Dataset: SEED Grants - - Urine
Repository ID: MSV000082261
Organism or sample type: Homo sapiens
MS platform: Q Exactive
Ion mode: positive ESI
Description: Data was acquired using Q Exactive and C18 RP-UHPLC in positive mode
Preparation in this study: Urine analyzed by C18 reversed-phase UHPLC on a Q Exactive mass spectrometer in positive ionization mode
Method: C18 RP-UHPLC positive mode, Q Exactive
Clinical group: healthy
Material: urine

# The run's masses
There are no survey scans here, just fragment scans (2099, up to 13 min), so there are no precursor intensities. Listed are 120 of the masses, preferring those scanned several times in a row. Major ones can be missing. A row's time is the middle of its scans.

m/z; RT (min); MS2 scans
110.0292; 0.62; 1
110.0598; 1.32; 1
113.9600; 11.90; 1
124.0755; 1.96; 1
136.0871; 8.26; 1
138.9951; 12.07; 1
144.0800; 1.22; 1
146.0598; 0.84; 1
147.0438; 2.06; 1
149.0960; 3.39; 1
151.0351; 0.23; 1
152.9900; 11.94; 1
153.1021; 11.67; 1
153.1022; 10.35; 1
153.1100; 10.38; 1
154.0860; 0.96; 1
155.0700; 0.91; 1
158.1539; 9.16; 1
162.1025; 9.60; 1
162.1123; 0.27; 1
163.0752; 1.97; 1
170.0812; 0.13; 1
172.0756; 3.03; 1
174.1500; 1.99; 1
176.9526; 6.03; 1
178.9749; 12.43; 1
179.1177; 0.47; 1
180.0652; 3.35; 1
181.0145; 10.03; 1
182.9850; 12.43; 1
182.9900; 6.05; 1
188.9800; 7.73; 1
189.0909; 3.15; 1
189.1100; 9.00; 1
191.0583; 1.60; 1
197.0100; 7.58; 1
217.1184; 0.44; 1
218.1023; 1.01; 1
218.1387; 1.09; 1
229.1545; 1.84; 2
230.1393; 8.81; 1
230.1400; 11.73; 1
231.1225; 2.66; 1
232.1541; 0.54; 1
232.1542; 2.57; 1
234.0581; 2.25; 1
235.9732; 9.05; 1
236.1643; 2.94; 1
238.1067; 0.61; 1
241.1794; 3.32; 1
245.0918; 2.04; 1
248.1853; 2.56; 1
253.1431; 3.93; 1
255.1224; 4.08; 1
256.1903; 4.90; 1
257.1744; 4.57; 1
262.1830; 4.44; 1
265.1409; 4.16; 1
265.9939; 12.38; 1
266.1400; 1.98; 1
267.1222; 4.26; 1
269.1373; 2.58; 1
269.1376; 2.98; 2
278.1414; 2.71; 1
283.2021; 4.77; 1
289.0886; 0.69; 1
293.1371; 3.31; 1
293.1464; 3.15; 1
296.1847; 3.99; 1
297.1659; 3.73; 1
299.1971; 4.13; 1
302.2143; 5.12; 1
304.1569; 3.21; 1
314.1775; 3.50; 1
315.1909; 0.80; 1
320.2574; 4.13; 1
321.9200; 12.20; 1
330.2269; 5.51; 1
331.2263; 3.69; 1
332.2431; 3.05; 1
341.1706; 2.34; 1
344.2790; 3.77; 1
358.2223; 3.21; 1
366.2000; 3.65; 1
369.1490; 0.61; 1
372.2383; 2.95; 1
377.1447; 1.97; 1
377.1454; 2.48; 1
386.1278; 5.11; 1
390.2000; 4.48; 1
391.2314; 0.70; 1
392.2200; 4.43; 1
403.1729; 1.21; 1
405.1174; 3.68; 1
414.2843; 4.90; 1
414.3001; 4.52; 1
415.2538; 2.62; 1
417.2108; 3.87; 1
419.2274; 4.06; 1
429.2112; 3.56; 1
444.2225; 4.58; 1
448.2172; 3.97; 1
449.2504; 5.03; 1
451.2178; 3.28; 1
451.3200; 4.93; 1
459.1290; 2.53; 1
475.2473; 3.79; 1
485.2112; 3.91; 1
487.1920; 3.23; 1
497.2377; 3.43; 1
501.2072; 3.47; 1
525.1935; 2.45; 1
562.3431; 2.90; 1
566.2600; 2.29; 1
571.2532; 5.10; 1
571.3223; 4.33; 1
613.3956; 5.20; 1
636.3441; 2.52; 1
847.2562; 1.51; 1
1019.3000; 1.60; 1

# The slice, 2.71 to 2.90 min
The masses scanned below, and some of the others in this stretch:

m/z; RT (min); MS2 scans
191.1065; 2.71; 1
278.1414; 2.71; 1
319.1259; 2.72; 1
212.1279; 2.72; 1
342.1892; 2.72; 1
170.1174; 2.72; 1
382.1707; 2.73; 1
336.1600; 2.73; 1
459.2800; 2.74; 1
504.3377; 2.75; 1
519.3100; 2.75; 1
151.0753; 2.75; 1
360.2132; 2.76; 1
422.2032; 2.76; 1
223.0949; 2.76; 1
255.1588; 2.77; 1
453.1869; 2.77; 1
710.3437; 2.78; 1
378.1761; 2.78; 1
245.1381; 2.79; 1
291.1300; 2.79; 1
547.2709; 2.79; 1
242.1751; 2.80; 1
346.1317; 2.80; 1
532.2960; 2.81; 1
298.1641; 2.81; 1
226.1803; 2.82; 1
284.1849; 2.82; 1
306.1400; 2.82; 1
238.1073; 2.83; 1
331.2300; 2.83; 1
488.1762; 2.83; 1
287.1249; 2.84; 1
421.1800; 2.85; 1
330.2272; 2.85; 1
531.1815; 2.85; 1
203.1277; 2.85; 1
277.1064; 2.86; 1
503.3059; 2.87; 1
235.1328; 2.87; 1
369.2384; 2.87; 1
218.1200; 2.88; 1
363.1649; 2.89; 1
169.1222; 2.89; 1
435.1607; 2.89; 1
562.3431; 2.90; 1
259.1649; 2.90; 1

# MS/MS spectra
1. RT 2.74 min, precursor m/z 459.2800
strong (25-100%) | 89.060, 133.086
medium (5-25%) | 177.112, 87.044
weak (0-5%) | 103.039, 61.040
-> [M+H]+ of C20H42O11: decaethylene glycol, OCCOCCOCCOCCOCCOCCOCCOCCOCCOCCO. Estimated probability 0.91.
Annotated peaks: m/z 177.112 C8H17O4+ (*CCOCCOCCOCCO); m/z 133.086 C6H13O3+ (*CCOCCOCCO); m/z 89.060 C4H9O2+ (*CCOCCO); m/z 87.044 C4H7O2+
Possible structures for C20H42O11 [M+H]+ (probability): decaethylene glycol, OCCOCCOCCOCCOCCOCCOCCOCCOCCOCCO, p=0.91; other, p=0.09

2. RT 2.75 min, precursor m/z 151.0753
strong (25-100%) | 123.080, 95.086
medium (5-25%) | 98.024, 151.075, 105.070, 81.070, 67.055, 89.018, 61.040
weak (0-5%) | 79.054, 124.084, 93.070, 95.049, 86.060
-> Composition C9H11O2+; not identified further. Estimated probability 0.99.
Annotated peaks: m/z 151.075 C9H11O2+ precursor; m/z 123.080 C8H11O+ (loss of CO); m/z 105.070 C8H9+ (loss of CH2O2); m/z 95.086 C7H11+ (loss of C2O2); m/z 95.049 C6H7O+ (loss of C3H4O); m/z 93.070 C7H9+ (loss of C2H2O2); m/z 81.070 C6H9+ (loss of C3H2O2); m/z 79.054 C6H7+ (loss of C3H4O2); m/z 67.055 C5H7+ (loss of C4H4O2)

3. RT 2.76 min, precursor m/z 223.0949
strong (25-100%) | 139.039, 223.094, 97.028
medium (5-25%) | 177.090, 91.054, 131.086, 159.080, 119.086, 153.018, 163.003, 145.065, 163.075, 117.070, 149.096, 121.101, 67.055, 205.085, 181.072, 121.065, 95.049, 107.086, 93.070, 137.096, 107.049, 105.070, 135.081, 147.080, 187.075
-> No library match. No confident formula. Mass differences fit H2O to 205.085, CH2O2 to 177.090, C2H4O2 to 163.075. Low-mass fragments fit 149.096 C10H13O+, 139.039 C7H7O3+, 137.096 C9H13O+, 135.081 C9H11O+, 131.086 C10H11+, 121.101 C9H13+, 121.065 C8H9O+, 119.086 C9H11+, 117.070 C9H9+, 107.086 C8H11+, 107.049 C7H7O+, 105.070 C8H9+, 97.028 C5H5O2+, 95.049 C6H7O+, 93.070 C7H9+, 91.054 C7H7+, 67.055 C5H7+. Often a marker: 91.054 (benzyl or tropylium); isomers are possible.

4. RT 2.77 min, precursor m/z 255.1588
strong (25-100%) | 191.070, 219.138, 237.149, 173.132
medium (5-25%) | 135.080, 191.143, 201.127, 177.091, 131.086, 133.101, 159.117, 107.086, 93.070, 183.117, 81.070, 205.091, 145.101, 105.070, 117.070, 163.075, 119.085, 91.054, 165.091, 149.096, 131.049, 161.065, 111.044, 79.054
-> Likely formula C14H22O4 ([M+H]+, ion C14H23O4+). Estimated probability 0.85.
Annotated peaks: m/z 237.149 C14H21O3+ (loss of H2O); m/z 219.138 C14H19O2+ (loss of 2 H2O); m/z 201.127 C14H17O+ (loss of 3 H2O); m/z 191.143 C13H19O+ (loss of CH2O2 + H2O); m/z 183.117 C14H15+; m/z 177.091 C11H13O2+; m/z 173.132 C13H17+; m/z 165.091 C10H13O2+ (loss of C4H10O2); m/z 159.117 C12H15+; m/z 149.096 C10H13O+; m/z 145.101 C11H13+; m/z 135.080 C9H11O+; m/z 133.101 C10H13+; m/z 131.086 C10H11+; m/z 131.049 C9H7O+; m/z 119.085 C9H11+; m/z 117.070 C9H9+; m/z 111.044 C6H7O2+; m/z 107.086 C8H11+; m/z 105.070 C8H9+; m/z 93.070 C7H9+; m/z 91.054 C7H7+; m/z 81.070 C6H9+; m/z 79.054 C6H7+

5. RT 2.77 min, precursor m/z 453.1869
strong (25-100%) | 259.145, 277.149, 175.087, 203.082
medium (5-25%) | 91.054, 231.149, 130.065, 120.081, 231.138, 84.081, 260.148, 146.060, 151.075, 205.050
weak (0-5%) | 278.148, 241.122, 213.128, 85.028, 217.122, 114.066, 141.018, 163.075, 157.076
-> Likely formula C21H28N2O9 ([M+H]+, ion C21H29N2O9+). Estimated probability 0.96. Class: Organooxygen compounds.
Annotated peaks: m/z 259.145 C15H19N2O2+; m/z 241.122 C16H17O2+; m/z 231.149 C14H19N2O+; m/z 231.138 C15H19O2+; m/z 213.128 C15H17O+; m/z 205.050 C11H9O4+; m/z 203.082 C11H11N2O2+; m/z 175.087 C10H11N2O+; m/z 151.075 C9H11O2+; m/z 146.060 C9H8NO+; m/z 130.065 C9H8N+; m/z 120.081 C8H10N+; m/z 91.054 C7H7+; m/z 85.028 C4H5O2+; m/z 84.081 C5H10N+

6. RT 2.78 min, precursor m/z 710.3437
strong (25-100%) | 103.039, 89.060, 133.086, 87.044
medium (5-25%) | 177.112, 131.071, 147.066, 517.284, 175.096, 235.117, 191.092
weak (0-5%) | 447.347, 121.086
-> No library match. No confident formula. Low-mass fragments fit 133.086 C6H13O3+, 131.071 C6H11O3+, 103.039 C4H7O3+, 89.060 C4H9O2+, 87.044 C4H7O2+. Often a marker: 133.086 (polyethylene glycol unit), 89.060 (polyethylene glycol unit); isomers are possible.

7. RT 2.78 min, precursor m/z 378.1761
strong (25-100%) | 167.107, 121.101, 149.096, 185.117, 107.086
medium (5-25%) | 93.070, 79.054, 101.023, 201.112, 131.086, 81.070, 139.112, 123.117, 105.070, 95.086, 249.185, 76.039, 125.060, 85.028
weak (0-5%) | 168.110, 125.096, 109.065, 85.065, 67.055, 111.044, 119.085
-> Composition C16H28NO9+; not identified further. Estimated probability 1.00.
Annotated peaks: m/z 201.112 C10H17O4+; m/z 185.117 C10H17O3+; m/z 167.107 C10H15O2+; m/z 149.096 C10H13O+; m/z 139.112 C9H15O+; m/z 131.086 C10H11+; m/z 125.096 C8H13O+; m/z 125.060 C7H9O2+; m/z 123.117 C9H15+; m/z 121.101 C9H13+; m/z 109.065 C7H9O+; m/z 107.086 C8H11+; m/z 105.070 C8H9+; m/z 101.023 C4H5O3+; m/z 95.086 C7H11+; m/z 93.070 C7H9+; m/z 85.065 C5H9O+; m/z 85.028 C4H5O2+; m/z 81.070 C6H9+; m/z 79.054 C6H7+; m/z 67.055 C5H7+

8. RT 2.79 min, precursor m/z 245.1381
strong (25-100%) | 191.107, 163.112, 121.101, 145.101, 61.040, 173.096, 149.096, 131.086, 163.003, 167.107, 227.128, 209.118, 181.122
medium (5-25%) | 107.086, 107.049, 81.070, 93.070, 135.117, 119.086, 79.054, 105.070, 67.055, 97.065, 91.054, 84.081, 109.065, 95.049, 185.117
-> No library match. No confident formula. Mass differences fit H2O to 227.128, 2 H2O to 209.118, 3 H2O to 191.107, CH2O2 + H2O to 181.122. Low-mass fragments fit 135.117 C10H15+, 121.101 C9H13+, 109.065 C7H9O+, 107.086 C8H11+, 97.065 C6H9O+, 95.049 C6H7O+, 93.070 C7H9+, 84.081 C5H10N+, 81.070 C6H9+, 79.054 C6H7+, 67.055 C5H7+.

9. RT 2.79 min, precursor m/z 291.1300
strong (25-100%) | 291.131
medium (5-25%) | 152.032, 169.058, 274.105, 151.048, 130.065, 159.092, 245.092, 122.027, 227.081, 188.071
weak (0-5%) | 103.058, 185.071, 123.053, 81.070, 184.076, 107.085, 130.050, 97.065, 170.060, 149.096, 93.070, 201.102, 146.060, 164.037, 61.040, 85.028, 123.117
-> Likely formula C13H20N2O4 ([M+Na]+, ion C13H20N2NaO4+). Estimated probability 0.91. Class: Carboxylic acids and derivatives.
Annotated peaks: m/z 291.131 C13H20N2NaO4+ precursor; m/z 274.105 C13H17NNaO4+ (loss of NH3); m/z 201.102 C12H13N2O+; m/z 188.071 C11H10NO2+; m/z 185.071 C11H9N2O+; m/z 184.076 C12H10NO+; m/z 169.058 C5H10N2NaO3+; m/z 159.092 C10H11N2+; m/z 152.032 C5H7NNaO3+; m/z 151.048 C5H8N2NaO2+; m/z 149.096 C10H13O+; m/z 146.060 C9H8NO+; m/z 130.065 C9H8N+; m/z 130.050 C5H8NO3+; m/z 123.117 C9H15+; m/z 123.053 C4H8N2NaO+; m/z 107.085 C8H11+; m/z 97.065 C6H9O+; m/z 93.070 C7H9+; m/z 85.028 C4H5O2+; m/z 81.070 C6H9+

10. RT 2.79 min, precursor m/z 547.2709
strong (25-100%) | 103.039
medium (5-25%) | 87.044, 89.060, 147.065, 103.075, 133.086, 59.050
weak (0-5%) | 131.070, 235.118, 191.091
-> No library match. Ranked ion formulas (unconfirmed): C21H43N2O14+, score 0.20. Low-mass fragments fit 133.086 C6H13O3+, 103.075 C5H11O2+, 103.039 C4H7O3+, 89.060 C4H9O2+, 87.044 C4H7O2+, 59.050 C3H7O+.

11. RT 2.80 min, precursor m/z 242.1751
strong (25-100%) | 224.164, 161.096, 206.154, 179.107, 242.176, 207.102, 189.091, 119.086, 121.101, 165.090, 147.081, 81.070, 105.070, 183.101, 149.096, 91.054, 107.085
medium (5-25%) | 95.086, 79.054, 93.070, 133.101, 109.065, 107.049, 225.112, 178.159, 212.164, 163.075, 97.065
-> Composition C13H24NO3+; not identified further. Estimated probability 0.98.
Annotated peaks: m/z 242.176 C13H24NO3+ precursor; m/z 224.164 C13H22NO2+ (loss of H2O); m/z 212.164 C12H22NO2+ (loss of CH2O); m/z 206.154 C13H20NO+ (loss of 2 H2O); m/z 183.101 C10H15O3+ (loss of C3H9N); m/z 179.107 C11H15O2+; m/z 178.159 C12H20N+ (loss of CH2O2 + H2O); m/z 165.090 C10H13O2+; m/z 161.096 C11H13O+; m/z 149.096 C10H13O+; m/z 147.081 C10H11O+; m/z 133.101 C10H13+; m/z 121.101 C9H13+; m/z 119.086 C9H11+; m/z 109.065 C7H9O+; m/z 107.085 C8H11+; m/z 107.049 C7H7O+; m/z 105.070 C8H9+; m/z 97.065 C6H9O+; m/z 95.086 C7H11+; m/z 93.070 C7H9+; m/z 91.054 C7H7+; m/z 81.070 C6H9+; m/z 79.054 C6H7+

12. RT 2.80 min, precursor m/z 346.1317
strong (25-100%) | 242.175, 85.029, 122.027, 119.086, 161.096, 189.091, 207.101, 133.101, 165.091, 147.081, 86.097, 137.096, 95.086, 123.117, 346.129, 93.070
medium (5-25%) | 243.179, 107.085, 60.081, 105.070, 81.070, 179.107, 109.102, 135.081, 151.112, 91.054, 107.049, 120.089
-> Tentative composition C15H24NO6S+. Estimated probability 0.57.
Annotated peaks: m/z 346.129 C15H24NO6S+ precursor; m/z 242.175 C13H24NO3+; m/z 207.101 C12H15O3+; m/z 189.091 C12H13O2+; m/z 179.107 C11H15O2+; m/z 165.091 C10H13O2+; m/z 161.096 C11H13O+; m/z 151.112 C10H15O+; m/z 147.081 C10H11O+; m/z 137.096 C9H13O+; m/z 135.081 C9H11O+; m/z 133.101 C10H13+; m/z 123.117 C9H15+; m/z 122.027 C3H8NO2S+; m/z 119.086 C9H11+; m/z 109.102 C8H13+; m/z 107.085 C8H11+; m/z 107.049 C7H7O+; m/z 105.070 C8H9+; m/z 95.086 C7H11+; m/z 93.070 C7H9+; m/z 91.054 C7H7+; m/z 86.097 C5H12N+; m/z 85.029 C4H5O2+; m/z 81.070 C6H9+; m/z 60.081 C3H10N+

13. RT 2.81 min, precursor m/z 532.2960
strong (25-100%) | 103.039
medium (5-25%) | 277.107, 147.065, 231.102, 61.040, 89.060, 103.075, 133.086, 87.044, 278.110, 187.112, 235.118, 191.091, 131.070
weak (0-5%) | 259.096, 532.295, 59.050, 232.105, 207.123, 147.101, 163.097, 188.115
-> Tentative composition C22H46NO13+. Estimated probability 0.59.
Annotated peaks: m/z 532.295 C22H46NO13+ precursor; m/z 277.107 C15H17O5+; m/z 259.096 C15H15O4+; m/z 235.118 C10H19O6+; m/z 231.102 C14H15O3+; m/z 191.091 C8H15O5+; m/z 187.112 C13H15O+; m/z 147.065 C6H11O4+; m/z 133.086 C6H13O3+; m/z 131.070 C6H11O3+; m/z 103.075 C5H11O2+; m/z 103.039 C4H7O3+; m/z 89.060 C4H9O2+; m/z 87.044 C4H7O2+; m/z 59.050 C3H7O+
Possible structures for C22H42O13 [M+NH4]+ (probability): COC(=O)COCCOCCOCCOCCOCCOCCOCCOCCOCC(=O)OC, p=0.15; CCOC(=O)COCCOCCOCCOCCOCCOCCOCCOCCOCC(=O)O (in silico), p=0.06; other, p=0.79

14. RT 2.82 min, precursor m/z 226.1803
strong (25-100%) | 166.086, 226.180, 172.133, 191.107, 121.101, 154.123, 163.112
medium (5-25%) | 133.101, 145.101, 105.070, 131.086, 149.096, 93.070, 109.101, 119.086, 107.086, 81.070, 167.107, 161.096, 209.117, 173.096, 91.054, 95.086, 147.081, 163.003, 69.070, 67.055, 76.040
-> Composition C13H24NO2+; not identified further. This scan alone may not settle the call. Estimated probability 0.93.
Annotated peaks: m/z 226.180 C13H24NO2+ precursor; m/z 172.133 C9H18NO2+ (loss of C4H6); m/z 167.107 C10H15O2+ (loss of C3H9N); m/z 163.112 C11H15O+; m/z 154.123 C9H16NO+ (loss of C4H8O); m/z 149.096 C10H13O+; m/z 145.101 C11H13+; m/z 133.101 C10H13+; m/z 131.086 C10H11+; m/z 121.101 C9H13+; m/z 119.086 C9H11+; m/z 109.101 C8H13+; m/z 107.086 C8H11+; m/z 105.070 C8H9+; m/z 95.086 C7H11+; m/z 93.070 C7H9+; m/z 91.054 C7H7+; m/z 81.070 C6H9+; m/z 76.040 C2H6NO2+; m/z 69.070 C5H9+; m/z 67.055 C5H7+

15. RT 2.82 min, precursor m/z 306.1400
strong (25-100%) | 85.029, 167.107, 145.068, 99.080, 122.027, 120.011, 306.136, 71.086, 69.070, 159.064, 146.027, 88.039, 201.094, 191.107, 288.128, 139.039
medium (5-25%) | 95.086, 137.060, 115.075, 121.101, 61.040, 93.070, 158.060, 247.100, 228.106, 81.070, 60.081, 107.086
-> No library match. No confident formula. Low-mass fragments fit 99.080 C6H11O+, 95.086 C7H11+, 93.070 C7H9+, 88.039 C3H6NO2+, 85.029 C4H5O2+, 81.070 C6H9+, 71.086 C5H11+, 69.070 C5H9+, 60.081 C3H10N+. Often a marker: 85.029 (the acylcarnitine marker); isomers are possible.

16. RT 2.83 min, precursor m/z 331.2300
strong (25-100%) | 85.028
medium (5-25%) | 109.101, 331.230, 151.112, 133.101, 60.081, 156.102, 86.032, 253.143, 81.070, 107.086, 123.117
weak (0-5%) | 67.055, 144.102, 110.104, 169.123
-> Likely the lipid CAR 10:1;O (C17H31NO5, [M+H]+). The selected precursor is its M+1 isotope peak. Estimated probability 0.73.

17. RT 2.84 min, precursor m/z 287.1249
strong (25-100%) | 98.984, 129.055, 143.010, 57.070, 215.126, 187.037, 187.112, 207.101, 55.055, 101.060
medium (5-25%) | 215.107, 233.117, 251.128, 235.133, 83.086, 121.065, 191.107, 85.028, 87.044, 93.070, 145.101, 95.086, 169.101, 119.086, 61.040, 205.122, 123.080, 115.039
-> Tentative composition C15H20NaO4+. Estimated probability 0.86.
Annotated peaks: m/z 251.128 C14H19O4+ (loss of CHNa); m/z 235.133 C14H19O3+ (loss of CHNaO); m/z 233.117 C14H17O3+ (loss of CH3NaO); m/z 215.107 C14H15O2+; m/z 207.101 C12H15O3+ (loss of C3H5NaO); m/z 205.122 C13H17O2+ (loss of C2H3NaO2); m/z 191.107 C12H15O2+ (loss of C3H5NaO2); m/z 187.112 C13H15O+; m/z 187.037 C9H8NaO3+; m/z 169.101 C13H13+; m/z 145.101 C11H13+; m/z 143.010 C7H4NaO2+; m/z 129.055 C6H9O3+; m/z 123.080 C8H11O+; m/z 121.065 C8H9O+; m/z 119.086 C9H11+; m/z 115.039 C5H7O3+; m/z 101.060 C5H9O2+; m/z 95.086 C7H11+; m/z 93.070 C7H9+; m/z 87.044 C4H7O2+; m/z 85.028 C4H5O2+; m/z 83.086 C6H11+; m/z 57.070 C4H9+; m/z 55.055 C4H7+

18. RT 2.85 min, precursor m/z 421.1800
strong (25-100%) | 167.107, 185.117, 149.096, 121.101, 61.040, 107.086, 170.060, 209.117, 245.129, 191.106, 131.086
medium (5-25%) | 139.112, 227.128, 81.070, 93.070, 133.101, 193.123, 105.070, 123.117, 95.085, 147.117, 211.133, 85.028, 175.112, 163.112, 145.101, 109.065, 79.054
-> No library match. Ranked ion formulas (unconfirmed): C17H29N2O10+, score 0.37. Low-mass fragments fit 163.112 C11H15O+, 149.096 C10H13O+, 147.117 C11H15+, 145.101 C11H13+, 139.112 C9H15O+, 133.101 C10H13+, 131.086 C10H11+, 123.117 C9H15+, 121.101 C9H13+, 109.065 C7H9O+, 107.086 C8H11+, 105.070 C8H9+, 95.085 C7H11+, 93.070 C7H9+, 85.028 C4H5O2+, 81.070 C6H9+, 79.054 C6H7+.

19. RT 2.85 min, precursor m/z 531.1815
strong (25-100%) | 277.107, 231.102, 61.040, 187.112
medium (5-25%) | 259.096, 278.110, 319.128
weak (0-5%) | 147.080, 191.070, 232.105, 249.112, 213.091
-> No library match. Ranked ion formulas (unconfirmed): C22H31N2O13+, score 0.37.

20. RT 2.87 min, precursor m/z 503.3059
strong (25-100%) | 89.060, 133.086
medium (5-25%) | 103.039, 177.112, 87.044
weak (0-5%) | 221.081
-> C22H46O12, seen as [M+H]+. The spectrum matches undecaethylene glycol, C(COCCOCCOCCOCCOCCO)OCCOCCOCCOCCOCCO (MSI level 2). Class: Organic oxygen compounds / Organooxygen compounds.
Annotated peaks: m/z 177.112 C8H17O4+ (*CCOCCOCCOCCO); m/z 133.086 C6H13O3+ (*CCOCCOCCO); m/z 89.060 C4H9O2+ (*CCOCCO); m/z 87.044 C4H7O2+

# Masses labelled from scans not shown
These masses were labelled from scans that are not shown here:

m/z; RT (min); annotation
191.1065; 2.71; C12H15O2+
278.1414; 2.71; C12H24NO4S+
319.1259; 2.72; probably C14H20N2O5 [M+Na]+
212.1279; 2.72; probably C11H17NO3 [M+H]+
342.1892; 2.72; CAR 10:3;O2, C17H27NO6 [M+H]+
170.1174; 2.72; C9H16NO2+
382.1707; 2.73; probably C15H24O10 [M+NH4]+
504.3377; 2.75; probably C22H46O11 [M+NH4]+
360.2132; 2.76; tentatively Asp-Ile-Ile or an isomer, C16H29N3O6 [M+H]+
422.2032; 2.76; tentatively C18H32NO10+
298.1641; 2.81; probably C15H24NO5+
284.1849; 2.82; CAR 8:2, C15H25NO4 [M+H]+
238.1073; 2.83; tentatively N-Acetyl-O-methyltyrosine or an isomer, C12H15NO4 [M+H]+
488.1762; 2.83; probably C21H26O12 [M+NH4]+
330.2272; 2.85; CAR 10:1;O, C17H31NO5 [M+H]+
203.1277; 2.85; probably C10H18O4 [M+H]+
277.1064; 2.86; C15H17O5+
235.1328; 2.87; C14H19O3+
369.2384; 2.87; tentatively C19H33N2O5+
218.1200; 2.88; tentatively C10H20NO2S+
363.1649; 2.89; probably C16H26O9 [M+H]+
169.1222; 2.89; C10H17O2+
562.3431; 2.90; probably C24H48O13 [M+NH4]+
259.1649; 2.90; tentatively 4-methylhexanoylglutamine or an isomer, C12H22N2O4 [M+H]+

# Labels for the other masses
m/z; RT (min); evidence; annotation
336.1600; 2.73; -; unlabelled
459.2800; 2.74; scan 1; decaethylene glycol, C20H42O11 [M+H]+, usually a lab contaminant
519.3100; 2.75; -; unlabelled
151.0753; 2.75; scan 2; C9H11O2+
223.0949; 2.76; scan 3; unlabelled
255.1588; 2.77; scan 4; probably C14H22O4 [M+H]+
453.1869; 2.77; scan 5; probably C21H28N2O9 [M+H]+
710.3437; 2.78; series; probably a PEG-type polymer or detergent, one of a series 44.026 Da apart in neutral mass
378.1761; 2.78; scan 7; C16H28NO9+
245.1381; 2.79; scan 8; unlabelled
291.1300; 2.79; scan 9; probably C13H20N2O4 [M+Na]+
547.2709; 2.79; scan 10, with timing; probably [M+2Na-H]+ of the molecule that gives 503.3059 (putatively undecaethylene glycol), usually a lab contaminant
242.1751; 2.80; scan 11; C13H24NO3+
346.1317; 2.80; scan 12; tentatively C15H24NO6S+
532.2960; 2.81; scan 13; tentatively C22H46NO13+
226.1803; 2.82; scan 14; probably C13H24NO2+
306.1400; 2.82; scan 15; unlabelled
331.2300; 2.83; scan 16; perhaps an isotope peak of C17H32NO5+
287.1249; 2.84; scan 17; tentatively C15H20NaO4+
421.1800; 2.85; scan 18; unlabelled
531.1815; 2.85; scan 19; unlabelled
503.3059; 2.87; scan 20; putatively undecaethylene glycol, C22H46O12 [M+H]+, usually a lab contaminant
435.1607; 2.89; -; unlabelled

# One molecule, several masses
- At 2.87 min, 2 masses probably come from one molecule, putatively undecaethylene glycol (C22H46O12), usually a lab contaminant: 503.3059 [M+H]+ and 547.2709 [M+2Na-H]+.